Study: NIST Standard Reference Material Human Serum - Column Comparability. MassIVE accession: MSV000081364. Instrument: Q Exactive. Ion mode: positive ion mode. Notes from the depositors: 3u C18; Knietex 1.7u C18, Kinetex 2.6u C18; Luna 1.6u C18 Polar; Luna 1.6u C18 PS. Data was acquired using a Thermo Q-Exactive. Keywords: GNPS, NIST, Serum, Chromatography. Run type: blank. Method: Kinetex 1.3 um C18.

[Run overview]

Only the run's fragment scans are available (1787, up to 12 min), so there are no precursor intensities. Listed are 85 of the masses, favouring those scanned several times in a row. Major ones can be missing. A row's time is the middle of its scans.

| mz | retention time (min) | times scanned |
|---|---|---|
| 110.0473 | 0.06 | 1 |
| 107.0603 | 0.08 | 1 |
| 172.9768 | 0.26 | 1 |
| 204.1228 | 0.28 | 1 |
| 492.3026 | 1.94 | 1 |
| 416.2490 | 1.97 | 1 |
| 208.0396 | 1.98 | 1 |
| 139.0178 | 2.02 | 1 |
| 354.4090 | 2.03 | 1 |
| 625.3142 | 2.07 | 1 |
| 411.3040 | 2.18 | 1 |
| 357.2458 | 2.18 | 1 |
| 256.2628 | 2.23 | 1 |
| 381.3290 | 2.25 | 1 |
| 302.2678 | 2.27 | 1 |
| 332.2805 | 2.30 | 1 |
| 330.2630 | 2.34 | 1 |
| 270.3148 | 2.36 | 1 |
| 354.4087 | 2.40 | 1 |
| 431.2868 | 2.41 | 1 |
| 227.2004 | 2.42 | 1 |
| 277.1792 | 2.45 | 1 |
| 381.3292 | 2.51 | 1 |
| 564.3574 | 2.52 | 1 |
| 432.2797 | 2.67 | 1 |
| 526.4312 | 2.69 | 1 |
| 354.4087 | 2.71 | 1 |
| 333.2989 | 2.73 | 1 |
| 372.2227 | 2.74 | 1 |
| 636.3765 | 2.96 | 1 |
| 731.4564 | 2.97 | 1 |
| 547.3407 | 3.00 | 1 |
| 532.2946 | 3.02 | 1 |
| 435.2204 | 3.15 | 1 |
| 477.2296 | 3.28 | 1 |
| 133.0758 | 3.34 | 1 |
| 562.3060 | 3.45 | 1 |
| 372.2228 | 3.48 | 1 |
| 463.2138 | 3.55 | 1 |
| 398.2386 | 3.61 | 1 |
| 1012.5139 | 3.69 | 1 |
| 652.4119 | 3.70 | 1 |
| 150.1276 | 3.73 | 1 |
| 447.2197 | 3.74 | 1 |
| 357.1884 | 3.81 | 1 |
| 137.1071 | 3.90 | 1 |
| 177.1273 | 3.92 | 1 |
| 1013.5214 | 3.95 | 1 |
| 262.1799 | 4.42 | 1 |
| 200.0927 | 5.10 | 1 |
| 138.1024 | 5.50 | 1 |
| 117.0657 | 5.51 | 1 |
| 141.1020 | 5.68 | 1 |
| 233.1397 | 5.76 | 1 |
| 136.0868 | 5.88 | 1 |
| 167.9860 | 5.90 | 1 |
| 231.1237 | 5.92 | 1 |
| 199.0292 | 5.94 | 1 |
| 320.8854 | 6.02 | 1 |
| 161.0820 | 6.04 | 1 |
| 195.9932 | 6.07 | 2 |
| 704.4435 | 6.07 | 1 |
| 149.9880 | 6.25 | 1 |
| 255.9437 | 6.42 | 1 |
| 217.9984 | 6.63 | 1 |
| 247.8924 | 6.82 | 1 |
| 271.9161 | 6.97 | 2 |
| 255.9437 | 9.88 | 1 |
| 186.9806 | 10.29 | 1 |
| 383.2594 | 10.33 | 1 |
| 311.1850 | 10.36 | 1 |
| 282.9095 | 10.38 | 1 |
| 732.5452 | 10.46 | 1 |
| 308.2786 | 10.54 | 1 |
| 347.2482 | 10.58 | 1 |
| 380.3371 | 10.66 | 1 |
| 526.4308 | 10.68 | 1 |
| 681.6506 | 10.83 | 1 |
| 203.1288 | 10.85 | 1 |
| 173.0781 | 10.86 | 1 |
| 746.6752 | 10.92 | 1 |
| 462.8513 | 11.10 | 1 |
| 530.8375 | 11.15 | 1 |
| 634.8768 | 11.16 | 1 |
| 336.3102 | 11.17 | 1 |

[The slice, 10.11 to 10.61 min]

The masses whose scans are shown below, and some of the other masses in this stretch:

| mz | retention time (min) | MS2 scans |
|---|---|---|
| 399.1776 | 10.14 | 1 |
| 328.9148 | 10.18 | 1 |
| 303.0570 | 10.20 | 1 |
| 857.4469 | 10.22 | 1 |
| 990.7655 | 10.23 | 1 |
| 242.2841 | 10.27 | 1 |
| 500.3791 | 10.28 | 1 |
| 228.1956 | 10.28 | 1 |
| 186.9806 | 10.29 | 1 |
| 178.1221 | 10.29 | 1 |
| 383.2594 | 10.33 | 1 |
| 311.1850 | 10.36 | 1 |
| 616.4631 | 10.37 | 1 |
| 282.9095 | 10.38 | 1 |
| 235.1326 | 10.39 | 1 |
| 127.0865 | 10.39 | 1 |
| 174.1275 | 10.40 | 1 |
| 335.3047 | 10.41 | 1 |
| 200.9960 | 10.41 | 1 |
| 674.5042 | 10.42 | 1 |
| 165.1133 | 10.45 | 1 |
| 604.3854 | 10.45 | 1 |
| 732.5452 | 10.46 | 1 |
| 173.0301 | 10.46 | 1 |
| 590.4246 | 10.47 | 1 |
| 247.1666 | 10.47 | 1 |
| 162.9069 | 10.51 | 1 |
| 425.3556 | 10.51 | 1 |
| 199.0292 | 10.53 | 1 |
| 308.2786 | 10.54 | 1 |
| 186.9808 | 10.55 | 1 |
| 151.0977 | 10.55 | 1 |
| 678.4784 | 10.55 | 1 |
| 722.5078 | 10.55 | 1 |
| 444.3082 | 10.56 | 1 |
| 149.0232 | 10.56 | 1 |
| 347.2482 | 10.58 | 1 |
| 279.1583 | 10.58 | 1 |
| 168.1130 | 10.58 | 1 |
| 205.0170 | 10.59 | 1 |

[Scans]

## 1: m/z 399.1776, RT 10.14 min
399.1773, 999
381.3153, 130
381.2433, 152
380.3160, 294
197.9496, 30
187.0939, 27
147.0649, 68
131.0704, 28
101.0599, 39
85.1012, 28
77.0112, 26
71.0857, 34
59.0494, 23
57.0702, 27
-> Low-mass fragments fit 131.0704 C6H11O3+, 101.0599 C5H9O2+, 85.1012 C6H13+, 71.0857 C5H11+, 59.0494 C3H7O+, 57.0702 C4H9+. Formula: undetermined. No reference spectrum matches.

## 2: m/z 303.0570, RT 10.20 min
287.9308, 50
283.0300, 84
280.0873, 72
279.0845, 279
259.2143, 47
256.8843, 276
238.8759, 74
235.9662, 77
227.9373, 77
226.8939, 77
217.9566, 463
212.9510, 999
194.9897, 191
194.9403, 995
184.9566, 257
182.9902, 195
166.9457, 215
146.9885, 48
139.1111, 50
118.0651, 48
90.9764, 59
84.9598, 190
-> Likely inorganic or metal-containing ion. (p = 0.80)

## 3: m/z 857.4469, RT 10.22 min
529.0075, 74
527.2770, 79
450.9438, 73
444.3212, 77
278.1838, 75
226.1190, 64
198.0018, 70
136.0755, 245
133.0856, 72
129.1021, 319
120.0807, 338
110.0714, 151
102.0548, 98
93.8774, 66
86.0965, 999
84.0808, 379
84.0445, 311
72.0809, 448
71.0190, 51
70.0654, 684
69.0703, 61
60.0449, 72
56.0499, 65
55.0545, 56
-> Low-mass fragments fit 136.0755 C8H10NO+, 133.0856 C6H13O3+, 129.1021 C6H13N2O+, 120.0807 C8H10N+, 110.0714 C5H8N3+, 102.0548 C4H8NO2+, 86.0965 C5H12N+, 84.0808 C5H10N+, 84.0445 C4H6NO+, 72.0809 C4H10N+, 70.0654 C4H8N+, 69.0703 C5H9+, 60.0449 C2H6NO+, 56.0499 C3H6N+, 55.0545 C4H7+. Formula: undetermined. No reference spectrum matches.

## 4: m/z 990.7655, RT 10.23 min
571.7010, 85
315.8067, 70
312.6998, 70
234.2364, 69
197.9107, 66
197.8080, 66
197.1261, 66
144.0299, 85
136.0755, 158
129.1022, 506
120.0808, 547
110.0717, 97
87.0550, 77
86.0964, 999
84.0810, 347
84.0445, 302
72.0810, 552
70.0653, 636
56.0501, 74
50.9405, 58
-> Low-mass fragments fit 136.0755 C8H10NO+, 129.1022 C6H13N2O+, 120.0808 C8H10N+, 87.0550 C3H7N2O+, 86.0964 C5H12N+, 84.0810 C5H10N+, 84.0445 C4H6NO+, 72.0810 C4H10N+, 70.0653 C4H8N+. Formula: undetermined. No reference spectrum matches.

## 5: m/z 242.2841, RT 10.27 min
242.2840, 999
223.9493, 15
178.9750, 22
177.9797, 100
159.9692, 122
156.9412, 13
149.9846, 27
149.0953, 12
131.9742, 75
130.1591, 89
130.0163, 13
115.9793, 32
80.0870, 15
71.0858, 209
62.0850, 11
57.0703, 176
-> Composition C16H36N+; not identified further. (p = 1.00). Likely class: Organonitrogen compounds.
Assigned peaks: 57.0703: C4H9+ | 71.0858: C5H11+ | 130.1591: C8H20N+ | 242.2840: C16H36N+ (precursor)

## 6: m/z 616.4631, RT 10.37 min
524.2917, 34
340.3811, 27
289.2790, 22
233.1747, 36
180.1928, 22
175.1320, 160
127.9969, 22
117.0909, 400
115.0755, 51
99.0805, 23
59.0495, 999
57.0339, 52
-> [M+NH4]+ of C30H62O11: PPG (10), CC(O)COC(C)COC(C)COC(C)COC(C)COC(C)COC(C)COC(C)COC(C)COC(C)CO, or an isomer much like it. (p = 0.99). Likely class: Organooxygen compounds.
Possible structures for C30H62O11 [M+NH4]+ (probability): PPG (10), CC(O)COC(C)COC(C)COC(C)COC(C)COC(C)COC(C)COC(C)COC(C)COC(C)CO, p=41% | CC(O)COC(C)COC(C)COC(C)COC(C)COCC(C)OCC(C)OCC(C)OCC(C)OCC(C)O, p=6% | other, p=53%
Assigned peaks: 57.0339: C3H5O+ | 59.0495: C3H7O+ | 115.0755: C6H11O2+ | 117.0909: C6H13O2+ | 175.1320: C9H19O3+

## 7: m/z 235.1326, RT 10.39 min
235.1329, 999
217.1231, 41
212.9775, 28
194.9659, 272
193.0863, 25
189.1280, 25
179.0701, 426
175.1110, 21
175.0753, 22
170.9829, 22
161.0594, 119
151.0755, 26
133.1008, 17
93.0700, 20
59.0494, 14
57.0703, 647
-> Ion C14H19O3+, likely [M+H]+ of C14H18O3; structure open. (p = 0.91).
Possible structures for C14H18O3 [M+H]+ (probability): 7-tert-butyl-5,8-dihydroxy-3,4-dihydro-2H-naphthalen-1-one, CC(C)(C)c1cc(O)c2c(c1O)C(=O)CCC2, p=6% | 1-(3-acetyl-5-tert-butyl-2-hydroxyphenyl)ethanone, CC(=O)c1cc(C(C)(C)C)cc(C(C)=O)c1O, p=4% | CC(C)(C)c1cc(C(=O)O)c(O)c2c1CCC2, p=4% | other, p=86%
Assigned peaks: 57.0703: C4H9+ | 161.0594: C10H9O2+ loss of C4H10O | 179.0701: C10H11O3+ loss of C4H8 | 217.1231: C14H17O2+ loss of H2O | 235.1329: C14H19O3+ (precursor)

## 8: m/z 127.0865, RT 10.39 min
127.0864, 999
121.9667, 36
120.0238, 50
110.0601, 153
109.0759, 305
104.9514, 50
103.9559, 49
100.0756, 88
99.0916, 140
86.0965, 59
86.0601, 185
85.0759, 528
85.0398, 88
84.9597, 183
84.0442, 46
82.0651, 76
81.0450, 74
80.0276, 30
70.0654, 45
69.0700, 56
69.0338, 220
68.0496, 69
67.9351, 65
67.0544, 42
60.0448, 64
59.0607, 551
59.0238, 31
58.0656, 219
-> Composition C6H11N2O+; not identified further. (p = 1.00).
Assigned peaks: 58.0656: C3H8N+ loss of C3H3NO | 59.0607: C2H7N2+ loss of C4H4O | 60.0448: C2H6NO+ loss of C4H5N | 67.0544: C5H7+ loss of CH4N2O | 68.0496: C4H6N+ loss of C2H5NO | 69.0338: C4H5O+ loss of C2H6N2 | 69.0700: C5H9+ loss of CH2N2O | 70.0654: C4H8N+ loss of C2H3NO | 81.0450: C4H5N2+ loss of C2H6O | 82.0651: C5H8N+ loss of CH3NO | 84.0442: C4H6NO+ loss of C2H5N | 85.0398: C3H5N2O+ loss of C3H6 | 85.0759: C4H9N2+ loss of C2H2O | 86.0601: C4H8NO+ loss of C2H3N | 99.0916: C5H11N2+ loss of CO | 100.0756: C5H10NO+ loss of HCN | 109.0759: C6H9N2+ loss of H2O | 110.0601: C6H8NO+ loss of NH3 | 127.0864: C6H11N2O+ (precursor)

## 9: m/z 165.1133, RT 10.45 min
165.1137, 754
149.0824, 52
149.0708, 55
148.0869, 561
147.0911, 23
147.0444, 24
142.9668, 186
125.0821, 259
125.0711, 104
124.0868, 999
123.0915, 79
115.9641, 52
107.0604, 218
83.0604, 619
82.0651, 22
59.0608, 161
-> Composition C8H13N4+; not identified further. (p = 1.00).
Assigned peaks: 59.0608: C2H7N2+ | 83.0604: C4H7N2+ loss of C4H6N2 | 107.0604: C6H7N2+ loss of C2H6N2 | 123.0915: C7H11N2+ loss of CH2N2 | 124.0868: C6H10N3+ loss of C2H3N | 125.0821: C5H9N4+ loss of C3H4 | 148.0869: C8H10N3+ loss of NH3 | 149.0824: C7H9N4+ loss of CH4 | 165.1137: C8H13N4+ (precursor)

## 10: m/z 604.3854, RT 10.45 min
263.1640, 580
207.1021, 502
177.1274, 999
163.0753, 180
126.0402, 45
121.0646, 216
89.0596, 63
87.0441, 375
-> [M+NH4]+ of C34H50O8: Cc1cc(CCC(=O)OCCOCCOCCOC(=O)CCc2cc(C)c(O)c(C(C)(C)C)c2)cc(C(C)(C)C)c1O, or an isomer much like it. (p = 0.93). Likely class: Benzene and substituted derivatives.
Possible structures for C34H50O8 [M+NH4]+ (probability): Cc1cc(CCC(=O)OCCOCCOCCOC(=O)CCc2cc(C)c(O)c(C(C)(C)C)c2)cc(C(C)(C)C)c1O, p=42% | other, p=58%
Assigned peaks: 87.0441: C4H7O2+ | 121.0646: C8H9O+ | 163.0753: C10H11O2+ | 177.1274: C12H17O+ | 207.1021: C12H15O3+ | 263.1640: C16H23O3+

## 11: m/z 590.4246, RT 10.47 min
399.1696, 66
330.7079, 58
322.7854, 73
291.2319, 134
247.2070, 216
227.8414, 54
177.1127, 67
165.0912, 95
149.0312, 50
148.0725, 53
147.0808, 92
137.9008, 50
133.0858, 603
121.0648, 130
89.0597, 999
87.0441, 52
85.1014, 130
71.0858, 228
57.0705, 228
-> [M+NH4]+ of C31H56O9; a weak lead is CCCCCCCCCc1ccc(OCCOCCOCCOCCOCCOCCOCCOCCO)cc1 or something close to it. (p = 0.53). Likely class: Phenol ethers.
Possible structures for C31H56O9 [M+NH4]+ (probability): CCCCCCCCCc1ccc(OCCOCCOCCOCCOCCOCCOCCOCCO)cc1, p=30% | CCCCCCC(C)(C)c1ccc(OCCOCCOCCOCCOCCOCCOCCOCCO)cc1, p=7% | CCC(C)CCC(CC)c1ccc(OCCOCCOCCOCCOCCOCCOCCOCCO)cc1, p=3% | other, p=60%
Assigned peaks: 57.0705: C4H9+ | 71.0858: C5H11+ | 85.1014: C6H13+ | 87.0441: C4H7O2+ | 121.0648: C8H9O+ | 147.0808: C10H11O+ | 165.0912: C10H13O2+ | 291.2319: C19H31O2+

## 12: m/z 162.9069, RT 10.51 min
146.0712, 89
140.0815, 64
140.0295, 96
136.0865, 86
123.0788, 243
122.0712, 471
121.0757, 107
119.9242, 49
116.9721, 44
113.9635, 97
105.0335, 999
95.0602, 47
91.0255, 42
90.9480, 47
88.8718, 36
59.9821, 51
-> Formula: undetermined. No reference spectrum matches.

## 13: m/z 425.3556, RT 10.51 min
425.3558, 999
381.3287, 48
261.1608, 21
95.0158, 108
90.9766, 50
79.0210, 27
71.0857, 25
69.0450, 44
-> Low-mass fragments fit 71.0857 C5H11+, 69.0450 C3H5N2+. Formula: undetermined. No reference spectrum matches.

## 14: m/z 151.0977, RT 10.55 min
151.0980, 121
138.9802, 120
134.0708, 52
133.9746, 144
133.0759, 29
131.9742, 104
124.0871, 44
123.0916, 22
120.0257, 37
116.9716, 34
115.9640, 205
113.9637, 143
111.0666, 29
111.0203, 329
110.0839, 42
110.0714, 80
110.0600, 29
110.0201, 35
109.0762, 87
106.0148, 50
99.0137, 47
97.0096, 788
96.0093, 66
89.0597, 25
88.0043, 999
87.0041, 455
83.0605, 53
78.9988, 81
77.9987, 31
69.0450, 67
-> Ion formula probably C7H11N4+. This spectrum alone may not be enough to confirm it. Much of the strong signal is not assigned to this ion.

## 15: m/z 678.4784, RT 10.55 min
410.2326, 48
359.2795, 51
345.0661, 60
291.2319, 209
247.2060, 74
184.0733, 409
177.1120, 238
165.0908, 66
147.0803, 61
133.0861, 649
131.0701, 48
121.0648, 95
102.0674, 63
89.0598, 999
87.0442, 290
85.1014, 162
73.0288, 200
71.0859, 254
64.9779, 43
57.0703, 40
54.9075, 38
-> Low-mass fragments fit 133.0861 C6H13O3+, 121.0648 C8H9O+, 89.0598 C4H9O2+, 87.0442 C4H7O2+, 85.1014 C6H13+, 73.0288 C3H5O2+, 71.0859 C5H11+. Formula: undetermined. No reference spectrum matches.

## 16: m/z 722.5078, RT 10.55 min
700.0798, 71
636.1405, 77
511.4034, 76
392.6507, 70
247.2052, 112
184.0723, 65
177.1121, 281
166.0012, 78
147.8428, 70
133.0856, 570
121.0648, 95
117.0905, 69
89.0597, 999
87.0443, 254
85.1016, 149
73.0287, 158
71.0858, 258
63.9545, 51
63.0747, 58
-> [M+NH4]+ of C37H68O12; a weak lead is CCCCCCCCCc1ccc(OCCOCCOCCOCCOCCOCCOCCOCCOCCOCCOCCO)cc1 or something close to it. (p = 0.52). Likely class: Phenol ethers.
Possible structures for C37H68O12 [M+NH4]+ (probability): CCCCCCCCCc1ccc(OCCOCCOCCOCCOCCOCCOCCOCCOCCOCCOCCO)cc1, p=37% | CCCCCCC(C)(C)c1ccc(OCCOCCOCCOCCOCCOCCOCCOCCOCCOCCOCCO)cc1, p=11% | CCC(C)CCC(CC)c1ccc(OCCOCCOCCOCCOCCOCCOCCOCCOCCOCCOCCO)cc1, p=6% | other, p=46%
Assigned peaks: 71.0858: C5H11+ | 73.0287: C3H5O2+ | 85.1016: C6H13+ | 87.0443: C4H7O2+ | 89.0597: C4H9O2+ | 117.0905: C6H13O2+ | 121.0648: C8H9O+ | 133.0856: C6H13O3+ | 177.1121: C8H17O4+ | 247.2052: C17H27O+

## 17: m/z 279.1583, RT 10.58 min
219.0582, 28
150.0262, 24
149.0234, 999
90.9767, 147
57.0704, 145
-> Ranked ion formulas (unconfirmed): C16H23O4+, score 0.60. Top candidate: [M+H]+ of C16H22O4. If C16H23O4+: fragment formulas: 149.0234 C8H5O3+, 57.0704 C4H9+. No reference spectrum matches.

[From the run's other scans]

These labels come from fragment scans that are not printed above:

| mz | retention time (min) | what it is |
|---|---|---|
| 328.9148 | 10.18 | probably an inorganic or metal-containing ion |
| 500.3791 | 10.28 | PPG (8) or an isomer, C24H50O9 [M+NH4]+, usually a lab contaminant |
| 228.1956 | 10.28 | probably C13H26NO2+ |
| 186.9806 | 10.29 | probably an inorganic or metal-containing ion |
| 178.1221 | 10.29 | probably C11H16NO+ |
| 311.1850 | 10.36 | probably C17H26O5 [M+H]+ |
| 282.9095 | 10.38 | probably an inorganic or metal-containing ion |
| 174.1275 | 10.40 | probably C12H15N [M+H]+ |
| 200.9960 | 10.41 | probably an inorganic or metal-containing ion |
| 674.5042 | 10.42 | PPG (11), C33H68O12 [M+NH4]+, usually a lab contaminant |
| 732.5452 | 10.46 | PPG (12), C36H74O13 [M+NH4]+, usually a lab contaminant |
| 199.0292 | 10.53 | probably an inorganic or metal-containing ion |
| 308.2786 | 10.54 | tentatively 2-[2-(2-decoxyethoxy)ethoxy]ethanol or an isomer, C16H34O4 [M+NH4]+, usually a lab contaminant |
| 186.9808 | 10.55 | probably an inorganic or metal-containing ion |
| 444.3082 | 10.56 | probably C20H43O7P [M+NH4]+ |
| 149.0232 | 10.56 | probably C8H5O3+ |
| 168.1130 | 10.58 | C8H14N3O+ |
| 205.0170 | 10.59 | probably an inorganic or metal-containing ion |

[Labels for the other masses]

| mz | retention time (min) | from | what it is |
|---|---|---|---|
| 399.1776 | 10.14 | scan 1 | unknown |
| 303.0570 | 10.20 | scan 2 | probably an inorganic or metal-containing ion |
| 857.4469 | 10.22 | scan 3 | unknown |
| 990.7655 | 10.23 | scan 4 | unknown |
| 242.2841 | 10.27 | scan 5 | C16H36N+ |
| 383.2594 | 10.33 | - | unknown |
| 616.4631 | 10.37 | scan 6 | PPG (10) or an isomer, C30H62O11 [M+NH4]+, usually a lab contaminant |
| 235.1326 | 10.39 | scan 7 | probably C14H18O3 [M+H]+ |
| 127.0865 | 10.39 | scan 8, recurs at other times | C6H11N2O+ (perhaps background, or a peak's tail) |
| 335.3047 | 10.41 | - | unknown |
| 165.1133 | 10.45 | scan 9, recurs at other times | C8H13N4+ (perhaps background, or a peak's tail) |
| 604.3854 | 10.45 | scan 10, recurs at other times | Cc1cc(CCC(=O)OCCOCCOCCOC(=O)CCc2cc(C)c(O)c(C(C)(C)C)c2)cc(C(C)(C)C)c1O or an isomer, C34H50O8 [M+NH4]+, usually a lab contaminant (perhaps background, or a peak's tail) |
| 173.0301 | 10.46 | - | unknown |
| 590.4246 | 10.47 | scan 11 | tentatively CCCCCCCCCc1ccc(OCCOCCOCCOCCOCCOCCOCCOCCO)cc1 or an isomer, C31H56O9 [M+NH4]+, usually a lab contaminant |
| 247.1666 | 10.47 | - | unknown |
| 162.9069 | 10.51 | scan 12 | unknown |
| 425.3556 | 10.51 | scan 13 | unknown |
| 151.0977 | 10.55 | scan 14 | tentatively C7H11N4+ (the spectrum may be mixed) |
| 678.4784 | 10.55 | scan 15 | unknown |
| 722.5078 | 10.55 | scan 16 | tentatively CCCCCCCCCc1ccc(OCCOCCOCCOCCOCCOCCOCCOCCOCCOCCOCCO)cc1 or an isomer, C37H68O12 [M+NH4]+, usually a lab contaminant |
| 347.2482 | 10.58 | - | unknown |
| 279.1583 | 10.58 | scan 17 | unknown |